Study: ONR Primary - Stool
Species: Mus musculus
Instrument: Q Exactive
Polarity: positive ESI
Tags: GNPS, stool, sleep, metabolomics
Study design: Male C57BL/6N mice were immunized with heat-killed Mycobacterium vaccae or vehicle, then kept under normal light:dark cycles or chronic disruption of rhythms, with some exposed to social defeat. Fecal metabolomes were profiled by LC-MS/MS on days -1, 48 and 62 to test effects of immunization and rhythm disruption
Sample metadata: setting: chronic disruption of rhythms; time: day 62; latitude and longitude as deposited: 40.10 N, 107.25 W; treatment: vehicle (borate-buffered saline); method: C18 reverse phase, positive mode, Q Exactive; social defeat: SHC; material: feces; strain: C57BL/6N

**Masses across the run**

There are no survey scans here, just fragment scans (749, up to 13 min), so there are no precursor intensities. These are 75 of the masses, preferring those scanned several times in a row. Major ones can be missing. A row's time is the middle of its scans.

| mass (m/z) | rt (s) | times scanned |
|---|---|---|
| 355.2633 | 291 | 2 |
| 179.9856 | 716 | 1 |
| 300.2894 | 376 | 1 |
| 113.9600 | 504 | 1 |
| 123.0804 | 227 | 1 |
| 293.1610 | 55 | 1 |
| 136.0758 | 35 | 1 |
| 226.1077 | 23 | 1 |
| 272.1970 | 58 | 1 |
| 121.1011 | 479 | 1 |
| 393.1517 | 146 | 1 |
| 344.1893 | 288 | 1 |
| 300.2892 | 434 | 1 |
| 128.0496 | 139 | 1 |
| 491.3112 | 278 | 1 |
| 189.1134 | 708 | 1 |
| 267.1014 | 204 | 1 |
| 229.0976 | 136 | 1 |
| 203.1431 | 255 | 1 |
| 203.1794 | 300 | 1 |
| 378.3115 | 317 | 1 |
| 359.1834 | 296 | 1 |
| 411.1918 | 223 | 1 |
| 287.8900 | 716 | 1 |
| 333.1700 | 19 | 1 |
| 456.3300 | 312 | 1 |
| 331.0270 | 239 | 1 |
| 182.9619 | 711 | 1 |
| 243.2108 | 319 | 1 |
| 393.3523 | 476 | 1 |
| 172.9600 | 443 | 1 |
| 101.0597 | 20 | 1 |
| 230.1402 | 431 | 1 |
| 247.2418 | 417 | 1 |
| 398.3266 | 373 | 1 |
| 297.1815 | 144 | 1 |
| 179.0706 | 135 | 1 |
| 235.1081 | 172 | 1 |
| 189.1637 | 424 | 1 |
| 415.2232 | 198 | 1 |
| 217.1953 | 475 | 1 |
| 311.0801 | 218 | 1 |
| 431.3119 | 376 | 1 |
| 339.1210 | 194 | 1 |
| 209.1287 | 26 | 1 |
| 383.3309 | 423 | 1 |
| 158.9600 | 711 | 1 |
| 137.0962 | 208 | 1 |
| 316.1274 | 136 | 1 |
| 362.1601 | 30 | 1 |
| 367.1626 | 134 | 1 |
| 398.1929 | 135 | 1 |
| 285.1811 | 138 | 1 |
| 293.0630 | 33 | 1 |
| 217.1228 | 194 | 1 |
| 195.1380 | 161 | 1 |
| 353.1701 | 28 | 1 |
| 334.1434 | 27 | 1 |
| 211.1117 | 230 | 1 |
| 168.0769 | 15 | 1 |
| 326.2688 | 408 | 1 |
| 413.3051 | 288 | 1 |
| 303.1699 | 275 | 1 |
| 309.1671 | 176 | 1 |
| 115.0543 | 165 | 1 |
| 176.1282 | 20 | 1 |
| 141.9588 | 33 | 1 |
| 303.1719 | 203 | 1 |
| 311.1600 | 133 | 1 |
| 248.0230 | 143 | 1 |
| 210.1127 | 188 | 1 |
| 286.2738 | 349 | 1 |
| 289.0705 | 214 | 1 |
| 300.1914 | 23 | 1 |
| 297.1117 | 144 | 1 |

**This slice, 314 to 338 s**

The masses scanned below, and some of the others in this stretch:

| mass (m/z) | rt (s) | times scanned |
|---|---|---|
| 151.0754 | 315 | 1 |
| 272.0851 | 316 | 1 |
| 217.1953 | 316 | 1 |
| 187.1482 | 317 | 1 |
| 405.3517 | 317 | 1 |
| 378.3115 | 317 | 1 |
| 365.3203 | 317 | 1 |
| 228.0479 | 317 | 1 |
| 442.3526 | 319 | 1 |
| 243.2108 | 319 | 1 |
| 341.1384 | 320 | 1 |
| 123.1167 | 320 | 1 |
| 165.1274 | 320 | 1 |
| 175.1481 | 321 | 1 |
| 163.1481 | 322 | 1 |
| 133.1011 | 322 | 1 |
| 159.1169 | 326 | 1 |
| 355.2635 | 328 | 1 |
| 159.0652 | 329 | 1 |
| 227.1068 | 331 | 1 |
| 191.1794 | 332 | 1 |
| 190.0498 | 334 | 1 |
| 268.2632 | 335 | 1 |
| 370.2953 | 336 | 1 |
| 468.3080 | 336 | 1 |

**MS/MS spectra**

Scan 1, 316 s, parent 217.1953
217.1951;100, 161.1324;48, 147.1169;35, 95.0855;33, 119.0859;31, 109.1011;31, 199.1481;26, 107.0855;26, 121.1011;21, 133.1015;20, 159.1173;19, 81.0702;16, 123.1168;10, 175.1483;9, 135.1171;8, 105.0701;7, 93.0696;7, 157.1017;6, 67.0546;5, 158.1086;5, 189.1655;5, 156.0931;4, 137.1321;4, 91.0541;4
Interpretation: The ion is C16H25+.
Annotated peaks:
  217.1951 C16H25+ precursor
  175.1483 C13H19+ loss of C3H6
  161.1324 C12H17+ loss of C4H8
  159.1173 C12H15+ loss of C4H10
  147.1169 C11H15+ loss of C5H10
  137.1321 C10H17+ loss of C6H8
  135.1171 C10H15+ loss of C6H10
  133.1015 C10H13+ loss of C6H12
  123.1168 C9H15+ loss of C7H10
  121.1011 C9H13+ loss of C7H12
  119.0859 C9H11+ loss of C7H14
  109.1011 C8H13+
  107.0855 C8H11+
  105.0701 C8H9+
  95.0855 C7H11+
  93.0696 C7H9+
  91.0541 C7H7+
  81.0702 C6H9+
  67.0546 C5H7+

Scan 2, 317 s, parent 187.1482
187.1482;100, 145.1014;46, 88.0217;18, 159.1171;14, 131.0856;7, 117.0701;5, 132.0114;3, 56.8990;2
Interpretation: The ion is C14H19+.
Annotated peaks:
  187.1482 C14H19+ precursor
  159.1171 C12H15+ loss of C2H4
  145.1014 C11H13+ loss of C3H6
  131.0856 C10H11+ loss of C4H8
  117.0701 C9H9+ loss of C5H10

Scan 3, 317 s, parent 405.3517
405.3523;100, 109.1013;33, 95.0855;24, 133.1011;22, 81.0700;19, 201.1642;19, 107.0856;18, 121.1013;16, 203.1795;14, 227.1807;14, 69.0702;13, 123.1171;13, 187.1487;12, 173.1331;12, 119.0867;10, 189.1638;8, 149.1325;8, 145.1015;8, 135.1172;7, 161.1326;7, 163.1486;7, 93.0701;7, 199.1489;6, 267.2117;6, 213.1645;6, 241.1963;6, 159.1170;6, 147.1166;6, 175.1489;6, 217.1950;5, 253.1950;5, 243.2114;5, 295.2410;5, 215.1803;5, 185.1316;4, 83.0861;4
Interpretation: The ion is C30H45+.
Annotated peaks:
  405.3523 C30H45+ precursor
  295.2410 C22H31+
  267.2117 C20H27+
  253.1950 C19H25+
  243.2114 C18H27+
  241.1963 C18H25+
  227.1807 C17H23+
  217.1950 C16H25+
  215.1803 C16H23+
  213.1645 C16H21+
  203.1795 C15H23+
  201.1642 C15H21+
  199.1489 C15H19+
  189.1638 C14H21+
  187.1487 C14H19+
  175.1489 C13H19+
  173.1331 C13H17+
  163.1486 C12H19+
  161.1326 C12H17+
  159.1170 C12H15+
  149.1325 C11H17+
  147.1166 C11H15+
  145.1015 C11H13+
  135.1172 C10H15+
  133.1011 C10H13+
  123.1171 C9H15+
  121.1013 C9H13+
  109.1013 C8H13+
  107.0856 C8H11+
  95.0855 C7H11+
  93.0701 C7H9+
  83.0861 C6H11+
  81.0700 C6H9+
  69.0702 C5H9+

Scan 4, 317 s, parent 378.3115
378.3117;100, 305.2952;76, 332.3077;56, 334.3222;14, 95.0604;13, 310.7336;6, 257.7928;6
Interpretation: Ion C22H40N3O2+, likely [M+H]+ of C22H39N3O2; structure open.
Possible structures for C22H39N3O2 [M+H]+ (probability):
  CCCCCCCCCCCCCCCC1NC(C(=O)O)Cc2[nH]cnc21 (in silico) (0.19)
  not listed (0.81)
Annotated peaks:
  378.3117 C22H40N3O2+ precursor
  334.3222 C21H40N3+ loss of CO2
  332.3077 C21H38N3+ loss of CH2O2
  305.2952 C20H37N2+ loss of C2H3NO2
  95.0604 C5H7N2+

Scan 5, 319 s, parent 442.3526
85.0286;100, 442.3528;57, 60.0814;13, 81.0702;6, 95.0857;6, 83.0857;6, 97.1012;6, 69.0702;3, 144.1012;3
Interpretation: [M+H]+ of CAR 18:1;O, C25H47NO5 (rule-based lipid annotation).
Annotated peaks:
  442.3528 C25H48NO5+ precursor
  97.1012 C7H13+
  95.0857 C7H11+
  85.0286 C4H5O2+
  83.0857 C6H11+
  81.0702 C6H9+
  60.0814 C3H10N+

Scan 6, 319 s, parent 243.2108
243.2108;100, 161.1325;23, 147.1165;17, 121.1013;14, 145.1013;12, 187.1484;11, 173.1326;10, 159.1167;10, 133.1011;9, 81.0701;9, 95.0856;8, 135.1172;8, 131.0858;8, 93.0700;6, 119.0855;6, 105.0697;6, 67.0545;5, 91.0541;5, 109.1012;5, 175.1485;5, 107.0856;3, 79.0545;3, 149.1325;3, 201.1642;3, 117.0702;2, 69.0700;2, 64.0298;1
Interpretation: The ion is C18H27+.
Annotated peaks:
  243.2108 C18H27+ precursor
  201.1642 C15H21+ loss of C3H6
  187.1484 C14H19+ loss of C4H8
  175.1485 C13H19+ loss of C5H8
  173.1326 C13H17+ loss of C5H10
  161.1325 C12H17+ loss of C6H10
  159.1167 C12H15+ loss of C6H12
  149.1325 C11H17+ loss of C7H10
  147.1165 C11H15+ loss of C7H12
  145.1013 C11H13+ loss of C7H14
  135.1172 C10H15+
  133.1011 C10H13+
  131.0858 C10H11+
  121.1013 C9H13+
  119.0855 C9H11+
  117.0702 C9H9+
  109.1012 C8H13+
  107.0856 C8H11+
  105.0697 C8H9+
  95.0856 C7H11+
  93.0700 C7H9+
  91.0541 C7H7+
  81.0701 C6H9+
  79.0545 C6H7+
  69.0700 C5H9+
  67.0545 C5H7+

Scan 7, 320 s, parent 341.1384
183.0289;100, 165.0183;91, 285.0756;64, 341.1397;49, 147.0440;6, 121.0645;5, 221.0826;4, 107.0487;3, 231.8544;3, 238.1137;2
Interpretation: Level 2: 8-Prenylnaringenin | C20H20O5 | [M+H]+ | CC(C)=CCc1c(O)cc(O)c2c1OC(c1ccc(O)cc1)CC2=O.
Annotated peaks:
  341.1397 C20H21O5+ precursor
  285.0756 C16H13O5+ (piece *Cc1c(O)cc(O)c2c1OC(c1ccc(O)cc1)CC2=O)
  183.0289 C8H7O5+
  165.0183 C8H5O4+
  147.0440 C9H7O2+
  121.0645 C8H9O+
  107.0487 C7H7O+ hydroxybenzyl

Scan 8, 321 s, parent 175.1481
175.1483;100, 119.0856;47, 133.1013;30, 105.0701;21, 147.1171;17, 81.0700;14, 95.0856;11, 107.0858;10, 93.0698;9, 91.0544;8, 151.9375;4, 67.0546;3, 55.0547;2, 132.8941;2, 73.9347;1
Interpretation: The ion is C13H19+.
Annotated peaks:
  175.1483 C13H19+ precursor
  147.1171 C11H15+ loss of C2H4
  133.1013 C10H13+ loss of C3H6
  119.0856 C9H11+ loss of C4H8
  107.0858 C8H11+ loss of C5H8
  105.0701 C8H9+ loss of C5H10
  95.0856 C7H11+ loss of C6H8
  93.0698 C7H9+ loss of C6H10
  91.0544 C7H7+ loss of C6H12
  81.0700 C6H9+ loss of C7H10
  67.0546 C5H7+
  55.0547 C4H7+

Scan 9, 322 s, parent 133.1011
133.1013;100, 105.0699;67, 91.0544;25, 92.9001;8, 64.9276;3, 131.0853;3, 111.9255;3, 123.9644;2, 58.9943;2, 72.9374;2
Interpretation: The ion is C10H13+.
Annotated peaks:
  133.1013 C10H13+ precursor
  105.0699 C8H9+ loss of C2H4
  91.0544 C7H7+ loss of C3H6

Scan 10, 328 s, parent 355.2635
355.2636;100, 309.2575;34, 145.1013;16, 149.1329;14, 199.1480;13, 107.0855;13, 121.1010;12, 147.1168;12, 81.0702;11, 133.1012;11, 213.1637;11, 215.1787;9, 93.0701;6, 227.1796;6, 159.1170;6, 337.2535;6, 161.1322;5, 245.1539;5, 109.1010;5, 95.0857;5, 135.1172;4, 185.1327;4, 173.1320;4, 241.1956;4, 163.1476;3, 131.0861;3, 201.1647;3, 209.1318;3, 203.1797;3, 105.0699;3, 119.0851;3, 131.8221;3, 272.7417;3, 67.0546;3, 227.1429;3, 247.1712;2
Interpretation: The ion is C24H35O2+.
Annotated peaks:
  355.2636 C24H35O2+ precursor
  337.2535 C24H33O+ loss of H2O
  309.2575 C23H33+ loss of CH2O2
  245.1539 C16H21O2+
  241.1956 C18H25+
  227.1796 C17H23+
  227.1429 C16H19O+
  215.1787 C16H23+
  213.1637 C16H21+
  209.1318 C16H17+
  203.1797 C15H23+
  201.1647 C15H21+
  199.1480 C15H19+
  185.1327 C14H17+
  173.1320 C13H17+
  163.1476 C12H19+
  161.1322 C12H17+
  159.1170 C12H15+
  149.1329 C11H17+
  147.1168 C11H15+
  145.1013 C11H13+
  135.1172 C10H15+
  133.1012 C10H13+
  131.0861 C10H11+
  121.1010 C9H13+
  119.0851 C9H11+
  109.1010 C8H13+
  107.0855 C8H11+
  105.0699 C8H9+
  95.0857 C7H11+
  93.0701 C7H9+
  81.0702 C6H9+
  67.0546 C5H7+

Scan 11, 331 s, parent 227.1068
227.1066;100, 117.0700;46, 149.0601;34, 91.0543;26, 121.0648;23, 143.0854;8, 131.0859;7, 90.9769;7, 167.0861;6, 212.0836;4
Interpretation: The ion is C15H15O2+.
Annotated peaks:
  227.1066 C15H15O2+ precursor
  167.0861 C13H11+ loss of C2H4O2
  149.0601 C9H9O2+ loss of C6H6
  143.0854 C11H11+ loss of C4H4O2
  131.0859 C10H11+ loss of C5H4O2
  121.0648 C8H9O+
  117.0700 C9H9+
  91.0543 C7H7+

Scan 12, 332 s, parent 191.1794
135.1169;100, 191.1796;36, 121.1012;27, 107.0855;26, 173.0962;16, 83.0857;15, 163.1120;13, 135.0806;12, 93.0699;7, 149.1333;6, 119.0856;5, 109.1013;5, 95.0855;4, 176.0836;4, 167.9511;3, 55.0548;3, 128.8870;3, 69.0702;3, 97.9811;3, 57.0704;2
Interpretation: The ion is C14H23+.
Possible structures for C14H24O [M+H-H2O]+ (probability):
  C=C(C)CC1(O)C2(C)CCC(C2)C1(C)C (0.08)
  2-methyl-4-(2,6,6-trimethylcyclohexen-1-yl)but-3-en-2-ol, CC1=C(C=CC(C)(C)O)C(C)(C)CCC1 (0.06)
  3,7-dimethyldodeca-1,6,10-trien-3-ol, C=CC(C)(O)CCC=C(C)CCC=CC (0.03)
  not listed (0.83)
Annotated peaks:
  191.1796 C14H23+ precursor
  149.1333 C11H17+ loss of C3H6
  135.1169 C10H15+ loss of C4H8
  121.1012 C9H13+ loss of C5H10
  119.0856 C9H11+ loss of C5H12
  109.1013 C8H13+ loss of C6H10
  107.0855 C8H11+ loss of C6H12
  95.0855 C7H11+ loss of C7H12
  93.0699 C7H9+ loss of C7H14
  83.0857 C6H11+

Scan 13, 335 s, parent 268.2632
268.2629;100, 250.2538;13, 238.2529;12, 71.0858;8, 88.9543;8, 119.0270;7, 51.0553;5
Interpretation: The ion is C17H34NO+.
Possible structures for C17H33NO [M+H]+ (probability):
  CCCCCCCCC1OCN2CC(CC)CCC12 (0.10)
  CCCCCCCCCCC1OCN2CCCCC12 (0.05)
  C=CCCCCCCCC1CCC(CCCCO)N1 (in silico) (0.04)
  not listed (0.81)
Annotated peaks:
  268.2629 C17H34NO+ precursor
  250.2538 C17H32N+ loss of H2O
  238.2529 C16H32N+ loss of CH2O
  71.0858 C5H11+

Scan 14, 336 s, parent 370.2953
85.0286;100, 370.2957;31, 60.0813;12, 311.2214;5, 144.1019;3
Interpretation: acylcarnitine; CAR 14:1; C21H39NO4; [M+H]+.
Annotated peaks:
  370.2957 C21H40NO4+ precursor
  311.2214 C18H31O4+ loss of C3H9N
  85.0286 C4H5O2+
  60.0813 C3H10N+

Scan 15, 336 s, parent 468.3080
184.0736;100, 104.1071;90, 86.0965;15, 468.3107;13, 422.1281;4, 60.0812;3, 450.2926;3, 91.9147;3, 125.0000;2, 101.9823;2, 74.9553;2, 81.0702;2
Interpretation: lysophosphatidylcholine; LPC 14:0; C22H46NO7P; [M+H]+.
Annotated peaks:
  468.3107 C22H47NO7P+ precursor
  184.0736 C5H15NO4P+
  104.1071 C5H14NO+
  86.0965 C5H12N+

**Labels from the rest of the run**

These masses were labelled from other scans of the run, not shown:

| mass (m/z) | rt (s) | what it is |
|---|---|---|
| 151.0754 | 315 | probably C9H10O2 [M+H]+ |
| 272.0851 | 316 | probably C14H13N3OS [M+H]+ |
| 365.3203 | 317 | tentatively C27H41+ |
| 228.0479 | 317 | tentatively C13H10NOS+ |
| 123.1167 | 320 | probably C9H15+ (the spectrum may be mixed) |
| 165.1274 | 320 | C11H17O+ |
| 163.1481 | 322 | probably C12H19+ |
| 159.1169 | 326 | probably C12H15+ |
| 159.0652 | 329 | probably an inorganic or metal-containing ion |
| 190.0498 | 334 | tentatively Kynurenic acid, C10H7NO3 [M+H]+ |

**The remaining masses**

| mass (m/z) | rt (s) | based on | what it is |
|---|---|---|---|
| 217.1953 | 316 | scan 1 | C16H25+ |
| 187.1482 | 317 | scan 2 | C14H19+ |
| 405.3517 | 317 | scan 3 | C30H45+ |
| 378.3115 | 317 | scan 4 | probably C22H39N3O2 [M+H]+ |
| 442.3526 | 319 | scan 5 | CAR 18:1;O, C25H47NO5 [M+H]+ |
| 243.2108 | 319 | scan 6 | C18H27+ |
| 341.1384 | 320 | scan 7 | putatively 8-Prenylnaringenin, C20H20O5 [M+H]+ |
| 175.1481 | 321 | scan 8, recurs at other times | C13H19+ (perhaps background, or a peak's tail) |
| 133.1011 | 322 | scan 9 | C10H13+ |
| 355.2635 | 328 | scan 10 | C24H35O2+ |
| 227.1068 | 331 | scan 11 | C15H15O2+ |
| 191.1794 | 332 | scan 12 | C14H23+ |
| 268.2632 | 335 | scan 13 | C17H34NO+ |
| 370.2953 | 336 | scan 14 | CAR 14:1, C21H39NO4 [M+H]+ |
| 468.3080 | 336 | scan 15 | LPC 14:0, C22H46NO7P [M+H]+ |